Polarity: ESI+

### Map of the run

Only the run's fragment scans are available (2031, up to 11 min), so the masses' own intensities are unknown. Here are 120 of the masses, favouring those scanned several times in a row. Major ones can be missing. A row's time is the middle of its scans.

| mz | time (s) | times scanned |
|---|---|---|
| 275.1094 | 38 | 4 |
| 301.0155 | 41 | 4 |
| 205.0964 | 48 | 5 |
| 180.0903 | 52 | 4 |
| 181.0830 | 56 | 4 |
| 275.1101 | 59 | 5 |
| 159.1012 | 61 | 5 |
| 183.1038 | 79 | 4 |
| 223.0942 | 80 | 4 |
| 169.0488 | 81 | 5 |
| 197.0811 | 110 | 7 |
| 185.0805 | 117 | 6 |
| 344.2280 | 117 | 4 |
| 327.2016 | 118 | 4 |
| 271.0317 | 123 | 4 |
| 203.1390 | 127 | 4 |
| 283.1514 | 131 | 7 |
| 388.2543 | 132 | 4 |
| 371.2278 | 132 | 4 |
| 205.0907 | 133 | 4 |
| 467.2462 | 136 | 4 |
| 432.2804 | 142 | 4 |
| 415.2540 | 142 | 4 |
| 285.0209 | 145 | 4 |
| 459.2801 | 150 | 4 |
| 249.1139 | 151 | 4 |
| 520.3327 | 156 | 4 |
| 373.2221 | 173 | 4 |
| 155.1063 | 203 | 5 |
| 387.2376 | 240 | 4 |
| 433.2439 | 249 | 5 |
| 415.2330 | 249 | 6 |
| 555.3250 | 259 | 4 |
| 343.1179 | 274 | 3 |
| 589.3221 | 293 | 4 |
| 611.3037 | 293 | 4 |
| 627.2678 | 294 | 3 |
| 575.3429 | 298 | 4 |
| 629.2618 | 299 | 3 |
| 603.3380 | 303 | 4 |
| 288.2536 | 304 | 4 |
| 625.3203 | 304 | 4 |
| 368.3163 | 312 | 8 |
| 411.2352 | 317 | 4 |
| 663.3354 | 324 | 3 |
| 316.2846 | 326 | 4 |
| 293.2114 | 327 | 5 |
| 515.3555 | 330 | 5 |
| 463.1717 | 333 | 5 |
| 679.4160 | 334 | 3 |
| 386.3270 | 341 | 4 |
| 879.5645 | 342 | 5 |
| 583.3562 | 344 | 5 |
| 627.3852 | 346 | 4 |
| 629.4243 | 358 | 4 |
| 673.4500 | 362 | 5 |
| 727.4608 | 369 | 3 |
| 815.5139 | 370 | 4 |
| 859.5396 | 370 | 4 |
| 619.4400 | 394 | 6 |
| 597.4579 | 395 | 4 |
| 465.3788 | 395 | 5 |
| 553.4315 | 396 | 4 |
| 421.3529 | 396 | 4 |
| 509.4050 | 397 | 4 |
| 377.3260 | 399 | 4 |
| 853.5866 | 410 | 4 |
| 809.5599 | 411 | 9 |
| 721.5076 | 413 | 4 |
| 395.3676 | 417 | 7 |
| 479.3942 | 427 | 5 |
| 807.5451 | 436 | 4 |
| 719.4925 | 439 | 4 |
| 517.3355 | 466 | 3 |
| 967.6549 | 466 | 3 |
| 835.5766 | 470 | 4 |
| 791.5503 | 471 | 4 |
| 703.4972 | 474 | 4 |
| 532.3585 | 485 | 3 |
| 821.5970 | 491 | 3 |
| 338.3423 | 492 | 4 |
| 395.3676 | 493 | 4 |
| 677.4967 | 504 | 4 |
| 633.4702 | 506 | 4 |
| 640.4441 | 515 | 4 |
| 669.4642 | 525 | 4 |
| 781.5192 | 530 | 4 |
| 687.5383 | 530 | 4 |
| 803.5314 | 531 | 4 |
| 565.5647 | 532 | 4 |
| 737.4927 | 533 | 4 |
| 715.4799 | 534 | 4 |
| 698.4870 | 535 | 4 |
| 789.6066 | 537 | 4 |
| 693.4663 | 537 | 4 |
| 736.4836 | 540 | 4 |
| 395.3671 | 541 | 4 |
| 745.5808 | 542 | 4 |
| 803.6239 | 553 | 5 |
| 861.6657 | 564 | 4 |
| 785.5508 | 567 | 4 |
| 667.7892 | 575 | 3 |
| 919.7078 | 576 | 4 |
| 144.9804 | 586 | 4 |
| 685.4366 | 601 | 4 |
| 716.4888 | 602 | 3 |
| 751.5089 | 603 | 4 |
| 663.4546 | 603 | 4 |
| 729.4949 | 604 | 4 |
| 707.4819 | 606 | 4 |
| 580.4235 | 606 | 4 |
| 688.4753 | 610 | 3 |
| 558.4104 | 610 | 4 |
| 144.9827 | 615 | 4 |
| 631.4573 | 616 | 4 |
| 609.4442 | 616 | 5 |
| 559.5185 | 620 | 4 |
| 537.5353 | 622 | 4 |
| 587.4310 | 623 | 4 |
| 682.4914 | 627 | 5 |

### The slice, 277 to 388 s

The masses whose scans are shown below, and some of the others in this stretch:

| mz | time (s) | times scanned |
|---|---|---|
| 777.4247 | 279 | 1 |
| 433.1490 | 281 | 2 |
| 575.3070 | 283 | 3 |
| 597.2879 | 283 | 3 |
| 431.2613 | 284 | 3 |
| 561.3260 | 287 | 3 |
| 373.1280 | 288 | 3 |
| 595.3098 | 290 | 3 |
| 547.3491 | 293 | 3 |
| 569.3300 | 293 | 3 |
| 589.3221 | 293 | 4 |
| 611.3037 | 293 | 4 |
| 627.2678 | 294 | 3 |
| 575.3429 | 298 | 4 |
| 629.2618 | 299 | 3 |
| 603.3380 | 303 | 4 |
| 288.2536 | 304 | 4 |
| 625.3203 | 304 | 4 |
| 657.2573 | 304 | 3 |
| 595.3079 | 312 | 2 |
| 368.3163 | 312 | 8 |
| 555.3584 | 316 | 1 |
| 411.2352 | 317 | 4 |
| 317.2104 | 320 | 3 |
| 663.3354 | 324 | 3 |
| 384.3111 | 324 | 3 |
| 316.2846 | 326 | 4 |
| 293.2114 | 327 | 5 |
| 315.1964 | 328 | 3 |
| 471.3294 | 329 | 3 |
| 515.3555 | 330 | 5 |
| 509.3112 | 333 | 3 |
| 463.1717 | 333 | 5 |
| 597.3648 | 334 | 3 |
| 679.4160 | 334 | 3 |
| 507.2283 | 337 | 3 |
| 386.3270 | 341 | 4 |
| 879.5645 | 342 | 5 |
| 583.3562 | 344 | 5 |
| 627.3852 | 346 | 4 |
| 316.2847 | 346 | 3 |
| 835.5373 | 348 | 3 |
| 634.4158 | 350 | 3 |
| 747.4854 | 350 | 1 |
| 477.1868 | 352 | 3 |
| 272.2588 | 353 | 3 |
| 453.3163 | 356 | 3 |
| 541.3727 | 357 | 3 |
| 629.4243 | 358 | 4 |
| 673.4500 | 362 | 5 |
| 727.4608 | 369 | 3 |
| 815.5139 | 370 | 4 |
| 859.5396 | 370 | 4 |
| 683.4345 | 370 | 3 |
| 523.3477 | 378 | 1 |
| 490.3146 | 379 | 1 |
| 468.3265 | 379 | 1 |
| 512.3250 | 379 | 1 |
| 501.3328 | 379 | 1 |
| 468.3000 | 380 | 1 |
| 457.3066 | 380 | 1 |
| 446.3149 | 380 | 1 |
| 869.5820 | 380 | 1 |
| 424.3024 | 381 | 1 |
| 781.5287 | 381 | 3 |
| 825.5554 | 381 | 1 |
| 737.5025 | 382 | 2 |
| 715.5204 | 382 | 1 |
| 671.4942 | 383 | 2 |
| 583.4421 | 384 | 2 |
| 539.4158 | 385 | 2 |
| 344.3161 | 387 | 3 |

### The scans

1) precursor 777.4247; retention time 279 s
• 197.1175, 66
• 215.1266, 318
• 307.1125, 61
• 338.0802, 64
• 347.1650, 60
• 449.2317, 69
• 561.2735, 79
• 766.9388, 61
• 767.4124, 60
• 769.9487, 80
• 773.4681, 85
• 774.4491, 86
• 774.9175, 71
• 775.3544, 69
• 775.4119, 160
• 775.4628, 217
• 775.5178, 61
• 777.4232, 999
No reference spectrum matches. No confident formula.

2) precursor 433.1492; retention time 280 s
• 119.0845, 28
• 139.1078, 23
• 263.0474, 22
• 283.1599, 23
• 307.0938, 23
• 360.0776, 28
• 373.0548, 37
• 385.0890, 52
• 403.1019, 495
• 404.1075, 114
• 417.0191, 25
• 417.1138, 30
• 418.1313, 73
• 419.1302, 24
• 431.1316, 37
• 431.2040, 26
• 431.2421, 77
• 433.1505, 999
Ion C22H25O9+, likely [M+H]+ of C22H24O9; structure open. Class: Flavonoids.
Possible structures for C22H24O9 [M+H]+ (probability): Agecorynin C, COc1cc(OC)c(-c2cc(=O)c3c(OC)c(OC)c(OC)c(OC)c3o2)cc1OC: 20% | none of these: 80%
Assigned peaks: 433.1505 C22H25O9+ (precursor) | 403.1019 C20H19O9+ loss of C2H6 | 385.0890 C20H17O8+ | 119.0845 C9H11+

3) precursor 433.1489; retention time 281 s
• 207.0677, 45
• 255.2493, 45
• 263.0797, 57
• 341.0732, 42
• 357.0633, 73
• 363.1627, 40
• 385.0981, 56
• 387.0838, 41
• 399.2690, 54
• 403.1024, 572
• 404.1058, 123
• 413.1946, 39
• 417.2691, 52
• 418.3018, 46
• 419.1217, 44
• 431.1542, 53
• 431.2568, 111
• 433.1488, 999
Best ion formula, uncertain: C22H25O9+.
Possible structures for C22H24O9 [M+H]+ (probability): Agecorynin C, COc1cc(OC)c(-c2cc(=O)c3c(OC)c(OC)c(OC)c(OC)c3o2)cc1OC: 9% | COc1cc(-c2oc3c(OC)c(OC)cc(OC)c3c(=O)c2OC)cc(OC)c1OC: 3% | none of these: 88%
Assigned peaks: 433.1488 C22H25O9+ (precursor) | 403.1024 C20H19O9+ loss of C2H6

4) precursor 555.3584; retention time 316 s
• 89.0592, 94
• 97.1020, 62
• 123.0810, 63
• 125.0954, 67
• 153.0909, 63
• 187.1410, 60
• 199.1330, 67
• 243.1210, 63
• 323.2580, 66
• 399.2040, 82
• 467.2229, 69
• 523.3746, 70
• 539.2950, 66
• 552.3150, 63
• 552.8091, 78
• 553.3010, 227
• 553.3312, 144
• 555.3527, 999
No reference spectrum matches. No confident formula. Low-mass fragments fit 153.0909 C9H13O2+, 89.0592 C4H9O2+.

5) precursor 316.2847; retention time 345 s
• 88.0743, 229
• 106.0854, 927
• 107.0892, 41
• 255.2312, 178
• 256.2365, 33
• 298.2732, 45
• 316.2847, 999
Ion formula C18H38NO3+; adduct and structure open.
Assigned peaks: 316.2847 C18H38NO3+ (precursor) | 298.2732 C18H36NO2+ loss of H2O | 255.2312 C16H31O2+ loss of C2H7NO | 106.0854 C4H12NO2+

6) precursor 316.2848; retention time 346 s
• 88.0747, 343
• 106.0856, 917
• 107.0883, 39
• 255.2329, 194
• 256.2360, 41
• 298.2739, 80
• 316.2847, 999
Ion formula C18H38NO3+; adduct and structure open.
Assigned peaks: 316.2847 C18H38NO3+ (precursor) | 298.2739 C18H36NO2+ loss of H2O | 106.0856 C4H12NO2+ | 88.0747 C4H10NO+

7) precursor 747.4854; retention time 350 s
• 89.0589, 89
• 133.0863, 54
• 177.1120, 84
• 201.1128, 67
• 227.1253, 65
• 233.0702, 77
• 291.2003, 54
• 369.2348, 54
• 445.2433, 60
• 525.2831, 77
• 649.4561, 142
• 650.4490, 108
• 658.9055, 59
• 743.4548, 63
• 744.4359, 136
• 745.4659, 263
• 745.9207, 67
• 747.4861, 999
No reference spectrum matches. No confident formula. Low-mass fragments fit 89.0589 C4H9O2+.

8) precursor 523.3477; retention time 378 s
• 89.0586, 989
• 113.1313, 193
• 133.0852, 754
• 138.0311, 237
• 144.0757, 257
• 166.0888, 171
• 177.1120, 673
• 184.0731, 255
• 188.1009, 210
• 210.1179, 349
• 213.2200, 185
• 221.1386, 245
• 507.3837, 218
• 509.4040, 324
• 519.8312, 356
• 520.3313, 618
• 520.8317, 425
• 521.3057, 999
Best ion formula, uncertain: C26H51O10+.

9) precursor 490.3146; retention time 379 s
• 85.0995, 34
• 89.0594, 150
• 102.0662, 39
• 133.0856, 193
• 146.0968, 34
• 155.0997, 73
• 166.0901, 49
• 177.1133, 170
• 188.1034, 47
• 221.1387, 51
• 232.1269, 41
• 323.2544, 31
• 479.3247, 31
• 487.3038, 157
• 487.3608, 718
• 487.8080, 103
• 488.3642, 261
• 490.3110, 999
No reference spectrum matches. No confident formula. Low-mass fragments fit 133.0856 C6H13O3+, 89.0594 C4H9O2+.

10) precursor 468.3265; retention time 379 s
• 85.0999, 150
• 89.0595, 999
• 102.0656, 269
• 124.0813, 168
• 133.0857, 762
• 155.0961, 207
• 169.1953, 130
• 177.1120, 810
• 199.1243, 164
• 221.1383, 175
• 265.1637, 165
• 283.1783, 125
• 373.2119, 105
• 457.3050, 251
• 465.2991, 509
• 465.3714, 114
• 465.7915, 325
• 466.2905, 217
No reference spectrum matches. No confident formula. Low-mass fragments fit 169.1953 C12H25+, 133.0857 C6H13O3+, 102.0656 C3H8N3O+, 89.0595 C4H9O2+.

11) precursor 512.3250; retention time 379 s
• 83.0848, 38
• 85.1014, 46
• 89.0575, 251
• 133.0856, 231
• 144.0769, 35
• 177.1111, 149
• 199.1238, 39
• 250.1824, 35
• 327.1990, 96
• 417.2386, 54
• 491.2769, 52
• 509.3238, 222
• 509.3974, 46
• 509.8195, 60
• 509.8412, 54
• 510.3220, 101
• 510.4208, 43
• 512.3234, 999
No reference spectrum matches. No confident formula. Low-mass fragments fit 133.0856 C6H13O3+, 85.1014 C6H13+, 83.0848 C6H11+.

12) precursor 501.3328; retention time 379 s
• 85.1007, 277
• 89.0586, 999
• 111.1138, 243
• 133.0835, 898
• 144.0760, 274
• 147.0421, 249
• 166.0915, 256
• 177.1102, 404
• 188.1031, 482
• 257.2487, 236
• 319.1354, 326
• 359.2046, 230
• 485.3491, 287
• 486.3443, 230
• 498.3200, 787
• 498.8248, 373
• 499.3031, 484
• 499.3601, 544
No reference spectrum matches. No confident formula. Low-mass fragments fit 144.0760 C5H10N3O2+, 85.1007 C6H13+.

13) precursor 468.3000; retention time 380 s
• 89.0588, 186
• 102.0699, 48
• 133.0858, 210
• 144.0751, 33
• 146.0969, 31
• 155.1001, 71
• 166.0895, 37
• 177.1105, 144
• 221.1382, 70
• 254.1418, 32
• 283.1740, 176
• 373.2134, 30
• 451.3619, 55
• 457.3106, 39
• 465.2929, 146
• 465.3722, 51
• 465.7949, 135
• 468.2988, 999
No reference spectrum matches. No confident formula. Low-mass fragments fit 133.0858 C6H13O3+, 89.0588 C4H9O2+.

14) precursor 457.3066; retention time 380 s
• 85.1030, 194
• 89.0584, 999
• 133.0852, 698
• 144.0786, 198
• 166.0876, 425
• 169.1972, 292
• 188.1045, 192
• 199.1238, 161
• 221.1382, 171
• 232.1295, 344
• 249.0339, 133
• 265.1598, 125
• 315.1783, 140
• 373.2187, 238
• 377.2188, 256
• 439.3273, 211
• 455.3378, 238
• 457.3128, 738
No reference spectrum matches. No confident formula.

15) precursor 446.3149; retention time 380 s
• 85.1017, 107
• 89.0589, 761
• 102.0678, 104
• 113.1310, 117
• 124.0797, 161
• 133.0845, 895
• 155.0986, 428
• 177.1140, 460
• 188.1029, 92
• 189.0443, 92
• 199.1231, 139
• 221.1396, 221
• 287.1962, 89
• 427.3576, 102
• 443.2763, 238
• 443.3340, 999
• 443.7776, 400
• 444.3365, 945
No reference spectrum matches. No confident formula. Low-mass fragments fit 89.0589 C4H9O2+, 85.1017 C6H13+.

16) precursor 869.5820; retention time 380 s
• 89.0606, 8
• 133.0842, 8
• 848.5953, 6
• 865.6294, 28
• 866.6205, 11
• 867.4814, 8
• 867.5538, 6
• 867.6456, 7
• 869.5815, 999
Best ion formula, uncertain: C42H86NaO16+. Another ion of the same compound would help confirm this.

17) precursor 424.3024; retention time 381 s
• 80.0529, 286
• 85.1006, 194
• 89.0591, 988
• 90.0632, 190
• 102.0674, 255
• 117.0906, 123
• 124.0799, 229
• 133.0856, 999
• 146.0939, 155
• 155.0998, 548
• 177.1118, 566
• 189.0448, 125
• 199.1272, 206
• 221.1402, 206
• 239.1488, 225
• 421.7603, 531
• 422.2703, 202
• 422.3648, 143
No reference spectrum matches. No confident formula. Low-mass fragments fit 133.0856 C6H13O3+, 117.0906 C6H13O2+, 89.0591 C4H9O2+, 85.1006 C6H13+.

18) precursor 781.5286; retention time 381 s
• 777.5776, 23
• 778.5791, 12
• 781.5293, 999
Best ion formula, uncertain: C38H78NaO14+. Another ion of the same compound would help confirm this.

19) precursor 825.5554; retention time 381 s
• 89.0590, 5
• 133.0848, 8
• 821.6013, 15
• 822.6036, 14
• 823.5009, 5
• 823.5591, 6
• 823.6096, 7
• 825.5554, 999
Best ion formula, uncertain: C40H82NaO15+. Another ion of the same compound would help confirm this.

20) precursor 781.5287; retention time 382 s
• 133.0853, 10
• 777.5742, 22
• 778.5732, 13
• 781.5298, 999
Best ion formula, uncertain: C38H78NaO14+. Another ion of the same compound would help confirm this.

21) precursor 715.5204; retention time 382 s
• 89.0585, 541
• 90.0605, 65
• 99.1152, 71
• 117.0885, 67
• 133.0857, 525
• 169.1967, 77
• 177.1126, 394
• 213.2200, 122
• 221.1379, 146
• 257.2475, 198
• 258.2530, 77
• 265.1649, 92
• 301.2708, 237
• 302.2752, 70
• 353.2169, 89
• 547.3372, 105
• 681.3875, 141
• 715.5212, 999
Ion C36H75O13+, likely [M+H]+ of C36H74O13; structure open. A better scan would help confirm this.
Possible structures for C36H74O13 [M+H]+ (probability): CCCCCCCCCCCCOCCOCCOCCOCCOCCOCCOCCOCCOCCOCCOCCOCCO: 39% | CCCCCCCCCCCCOCCCOCOCCOCCOCCOCCOCCOCCOCCOCCOCCOCCO: 4% | CCCCCCCCOCCOCCOCCOCCOCCOCCOCCOCCOCCOCCOCCOCCOCCCC: 3% | none of these: 54%
Assigned peaks: 715.5212 C36H75O13+ (precursor) | 353.2169 C16H33O8+ | 265.1649 C12H25O6+ | 257.2475 C16H33O2+ | 221.1379 C10H21O5+ | 213.2200 C14H29O+ | 133.0857 C6H13O3+ | 89.0585 C4H9O2+

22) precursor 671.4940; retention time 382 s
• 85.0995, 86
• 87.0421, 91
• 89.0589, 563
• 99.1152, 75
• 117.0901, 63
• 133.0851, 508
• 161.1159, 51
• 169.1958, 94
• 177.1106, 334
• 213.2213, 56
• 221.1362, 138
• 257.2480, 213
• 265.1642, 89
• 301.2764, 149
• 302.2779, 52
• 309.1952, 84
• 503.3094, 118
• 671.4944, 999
Ion C34H71O12+, likely [M+H]+ of C34H70O12; structure open. A better scan would help confirm this.
Possible structures for C34H70O12 [M+H]+ (probability): CCCCCCCCCCCCOCCOCCOCCOCCOCCOCCOCCOCCOCCOCCOCCO: 31% | CCCCCCCOCCOCCOCCOCCOCCOCCOCCOCCOCCOCCOCCOCCCCC: 7% | none of these: 62%
Assigned peaks: 671.4944 C34H71O12+ (precursor) | 265.1642 C12H25O6+ | 213.2213 C14H29O+ | 177.1106 C8H17O4+ | 161.1159 C8H17O3+ | 133.0851 C6H13O3+ | 117.0901 C6H13O2+ | 89.0589 C4H9O2+

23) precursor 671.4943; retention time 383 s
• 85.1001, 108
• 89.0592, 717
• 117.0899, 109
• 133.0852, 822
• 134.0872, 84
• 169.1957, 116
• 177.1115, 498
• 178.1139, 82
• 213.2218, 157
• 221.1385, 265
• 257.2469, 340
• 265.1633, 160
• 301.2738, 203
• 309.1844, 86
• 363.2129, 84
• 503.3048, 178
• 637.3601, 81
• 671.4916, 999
Ion C34H71O12+, likely [M+H]+ of C34H70O12; structure open.
Possible structures for C34H70O12 [M+H]+ (probability): CCCCCCCCCCCCOCCOCCOCCOCCOCCOCCOCCOCCOCCOCCOCCO: 45% | none of these: 55%
Assigned peaks: 671.4916 C34H71O12+ (precursor) | 503.3048 C22H47O12+ loss of C12H24 | 309.1844 C21H25O2+ | 301.2738 C18H37O3+ | 265.1633 C12H25O6+ | 257.2469 C16H33O2+ | 221.1385 C10H21O5+ | 177.1115 C8H17O4+ | 133.0852 C6H13O3+ | 117.0899 C6H13O2+ | 89.0592 C4H9O2+ | 85.1001 C6H13+

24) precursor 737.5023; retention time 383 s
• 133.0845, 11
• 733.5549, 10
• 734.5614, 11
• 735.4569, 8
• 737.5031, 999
Elutes with scan 21, and together they fit one molecule, C36H74O13, as [M+H]+ there and [M+Na]+ here. That would make the ion C36H74NaO13+.

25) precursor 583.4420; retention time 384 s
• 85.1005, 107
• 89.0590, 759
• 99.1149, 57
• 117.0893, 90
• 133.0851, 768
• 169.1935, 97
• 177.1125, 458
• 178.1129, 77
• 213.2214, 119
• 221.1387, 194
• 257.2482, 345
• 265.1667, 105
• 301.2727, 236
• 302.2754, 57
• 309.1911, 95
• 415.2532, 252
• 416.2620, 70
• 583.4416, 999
[M+H]+ of C30H62O10; a weak lead is Polidocanol, CCCCCCCCCCCCOCCOCCOCCOCCOCCOCCOCCOCCOCCO or something close to it.
Assigned peaks: 583.4416 C30H63O10+ (precursor) | 415.2532 C18H39O10+ loss of C12H24 | 309.1911 C14H29O7+ | 301.2727 C18H37O3+ | 221.1387 C10H21O5+ | 213.2214 C14H29O+ | 177.1125 C8H17O4+ | 133.0851 C6H13O3+ | 89.0590 C4H9O2+ | 85.1005 C6H13+

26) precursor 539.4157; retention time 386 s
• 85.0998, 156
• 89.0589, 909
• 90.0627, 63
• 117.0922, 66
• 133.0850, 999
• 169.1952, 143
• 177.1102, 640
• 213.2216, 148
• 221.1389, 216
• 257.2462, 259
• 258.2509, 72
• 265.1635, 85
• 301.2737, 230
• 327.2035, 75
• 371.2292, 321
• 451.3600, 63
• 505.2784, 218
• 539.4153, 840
Ion C28H59O9+, likely [M+H]+ of C28H58O9; structure open. Another ion of the same compound would help confirm this.
Assigned peaks: 539.4153 C28H59O9+ (precursor) | 451.3600 C24H51O7+ loss of C4H8O2 | 301.2737 C18H37O3+ | 265.1635 C12H25O6+ | 257.2462 C16H33O2+ | 213.2216 C14H29O+ | 169.1952 C12H25+ | 133.0850 C6H13O3+ | 89.0589 C4H9O2+

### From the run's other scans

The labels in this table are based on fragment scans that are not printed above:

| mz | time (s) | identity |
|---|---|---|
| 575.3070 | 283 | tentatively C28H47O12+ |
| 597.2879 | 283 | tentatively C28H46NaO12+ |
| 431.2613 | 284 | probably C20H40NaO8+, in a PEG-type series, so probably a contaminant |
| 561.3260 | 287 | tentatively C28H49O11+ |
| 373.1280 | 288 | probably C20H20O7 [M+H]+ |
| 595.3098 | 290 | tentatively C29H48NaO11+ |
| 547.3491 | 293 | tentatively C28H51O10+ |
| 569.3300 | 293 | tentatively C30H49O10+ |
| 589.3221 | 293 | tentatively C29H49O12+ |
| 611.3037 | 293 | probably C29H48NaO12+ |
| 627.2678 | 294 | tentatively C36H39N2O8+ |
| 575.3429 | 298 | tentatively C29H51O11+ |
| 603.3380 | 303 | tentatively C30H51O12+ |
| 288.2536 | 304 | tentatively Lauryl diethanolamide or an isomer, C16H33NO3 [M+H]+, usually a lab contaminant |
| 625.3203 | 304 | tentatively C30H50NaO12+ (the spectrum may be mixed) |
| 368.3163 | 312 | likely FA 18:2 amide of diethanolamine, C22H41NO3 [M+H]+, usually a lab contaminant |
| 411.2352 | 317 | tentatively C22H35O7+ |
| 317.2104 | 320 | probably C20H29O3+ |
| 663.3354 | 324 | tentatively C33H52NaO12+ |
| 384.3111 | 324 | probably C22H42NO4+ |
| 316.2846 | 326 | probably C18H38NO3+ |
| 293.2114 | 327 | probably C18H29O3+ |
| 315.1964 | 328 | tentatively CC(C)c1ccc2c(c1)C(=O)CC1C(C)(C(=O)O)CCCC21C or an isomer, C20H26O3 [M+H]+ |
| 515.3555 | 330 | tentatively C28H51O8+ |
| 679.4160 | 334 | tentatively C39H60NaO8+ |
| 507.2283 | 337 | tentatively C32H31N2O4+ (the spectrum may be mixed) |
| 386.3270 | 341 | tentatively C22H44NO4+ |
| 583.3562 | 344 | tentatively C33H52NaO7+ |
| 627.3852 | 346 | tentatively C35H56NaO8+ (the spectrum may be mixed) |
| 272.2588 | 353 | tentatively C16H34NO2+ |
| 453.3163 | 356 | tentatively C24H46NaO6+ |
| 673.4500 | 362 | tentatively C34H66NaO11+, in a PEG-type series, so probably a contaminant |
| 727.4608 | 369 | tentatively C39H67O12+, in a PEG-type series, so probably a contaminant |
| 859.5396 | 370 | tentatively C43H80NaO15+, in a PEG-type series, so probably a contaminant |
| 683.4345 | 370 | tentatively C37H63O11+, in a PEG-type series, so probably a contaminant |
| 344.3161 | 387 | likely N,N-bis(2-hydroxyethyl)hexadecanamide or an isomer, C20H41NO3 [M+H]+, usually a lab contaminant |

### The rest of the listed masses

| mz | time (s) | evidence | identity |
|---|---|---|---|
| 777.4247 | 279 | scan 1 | unassigned |
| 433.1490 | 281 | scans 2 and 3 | probably C22H24O9 [M+H]+ |
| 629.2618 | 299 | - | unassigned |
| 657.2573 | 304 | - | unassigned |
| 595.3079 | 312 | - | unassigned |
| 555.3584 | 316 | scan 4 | unassigned |
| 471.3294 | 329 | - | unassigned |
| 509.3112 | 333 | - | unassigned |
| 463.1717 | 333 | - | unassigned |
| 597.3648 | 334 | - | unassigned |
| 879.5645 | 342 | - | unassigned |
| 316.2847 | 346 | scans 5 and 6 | C18H38NO3+ |
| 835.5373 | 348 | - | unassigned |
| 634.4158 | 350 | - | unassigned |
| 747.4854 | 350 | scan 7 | unassigned |
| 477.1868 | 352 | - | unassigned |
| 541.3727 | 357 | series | likely an ethoxylated polymer, in a series with steps of C2H4O |
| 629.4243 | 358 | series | likely an ethoxylated polymer, in a series with steps of C2H4O |
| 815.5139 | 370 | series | likely an ethoxylated polymer, in a series with steps of C2H4O |
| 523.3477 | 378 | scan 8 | tentatively C26H51O10+ |
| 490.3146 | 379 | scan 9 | unassigned |
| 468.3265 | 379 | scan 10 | unassigned |
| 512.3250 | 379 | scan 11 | unassigned |
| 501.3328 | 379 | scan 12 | unassigned |
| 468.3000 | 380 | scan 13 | unassigned |
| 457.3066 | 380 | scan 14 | unassigned |
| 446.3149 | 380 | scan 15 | unassigned |
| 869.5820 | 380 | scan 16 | tentatively C42H86NaO16+, in a PEG-type series, so probably a contaminant |
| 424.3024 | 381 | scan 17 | unassigned |
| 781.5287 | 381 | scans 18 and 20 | tentatively C38H78NaO14+, in a PEG-type series, so probably a contaminant |
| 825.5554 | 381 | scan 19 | tentatively C40H82NaO15+, in a PEG-type series, so probably a contaminant |
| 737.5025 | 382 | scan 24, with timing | probably [M+Na]+ of the molecule that gives 715.5204 (C36H74O13), in a PEG-type series, so probably a contaminant |
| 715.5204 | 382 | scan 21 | probably C36H74O13 [M+H]+, in a PEG-type series, so probably a contaminant |
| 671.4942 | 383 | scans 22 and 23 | probably C34H70O12 [M+H]+, in a PEG-type series, so probably a contaminant |
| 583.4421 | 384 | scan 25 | tentatively Polidocanol or an isomer, C30H62O10 [M+H]+, usually a lab contaminant |
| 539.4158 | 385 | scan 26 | probably C28H58O9 [M+H]+, in a PEG-type series, so probably a contaminant |

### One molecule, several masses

- At 382 s, 2 masses probably come from one molecule, C36H74O13, in a PEG-type series, so probably a contaminant: 715.5204 [M+H]+ and 737.5025 [M+Na]+.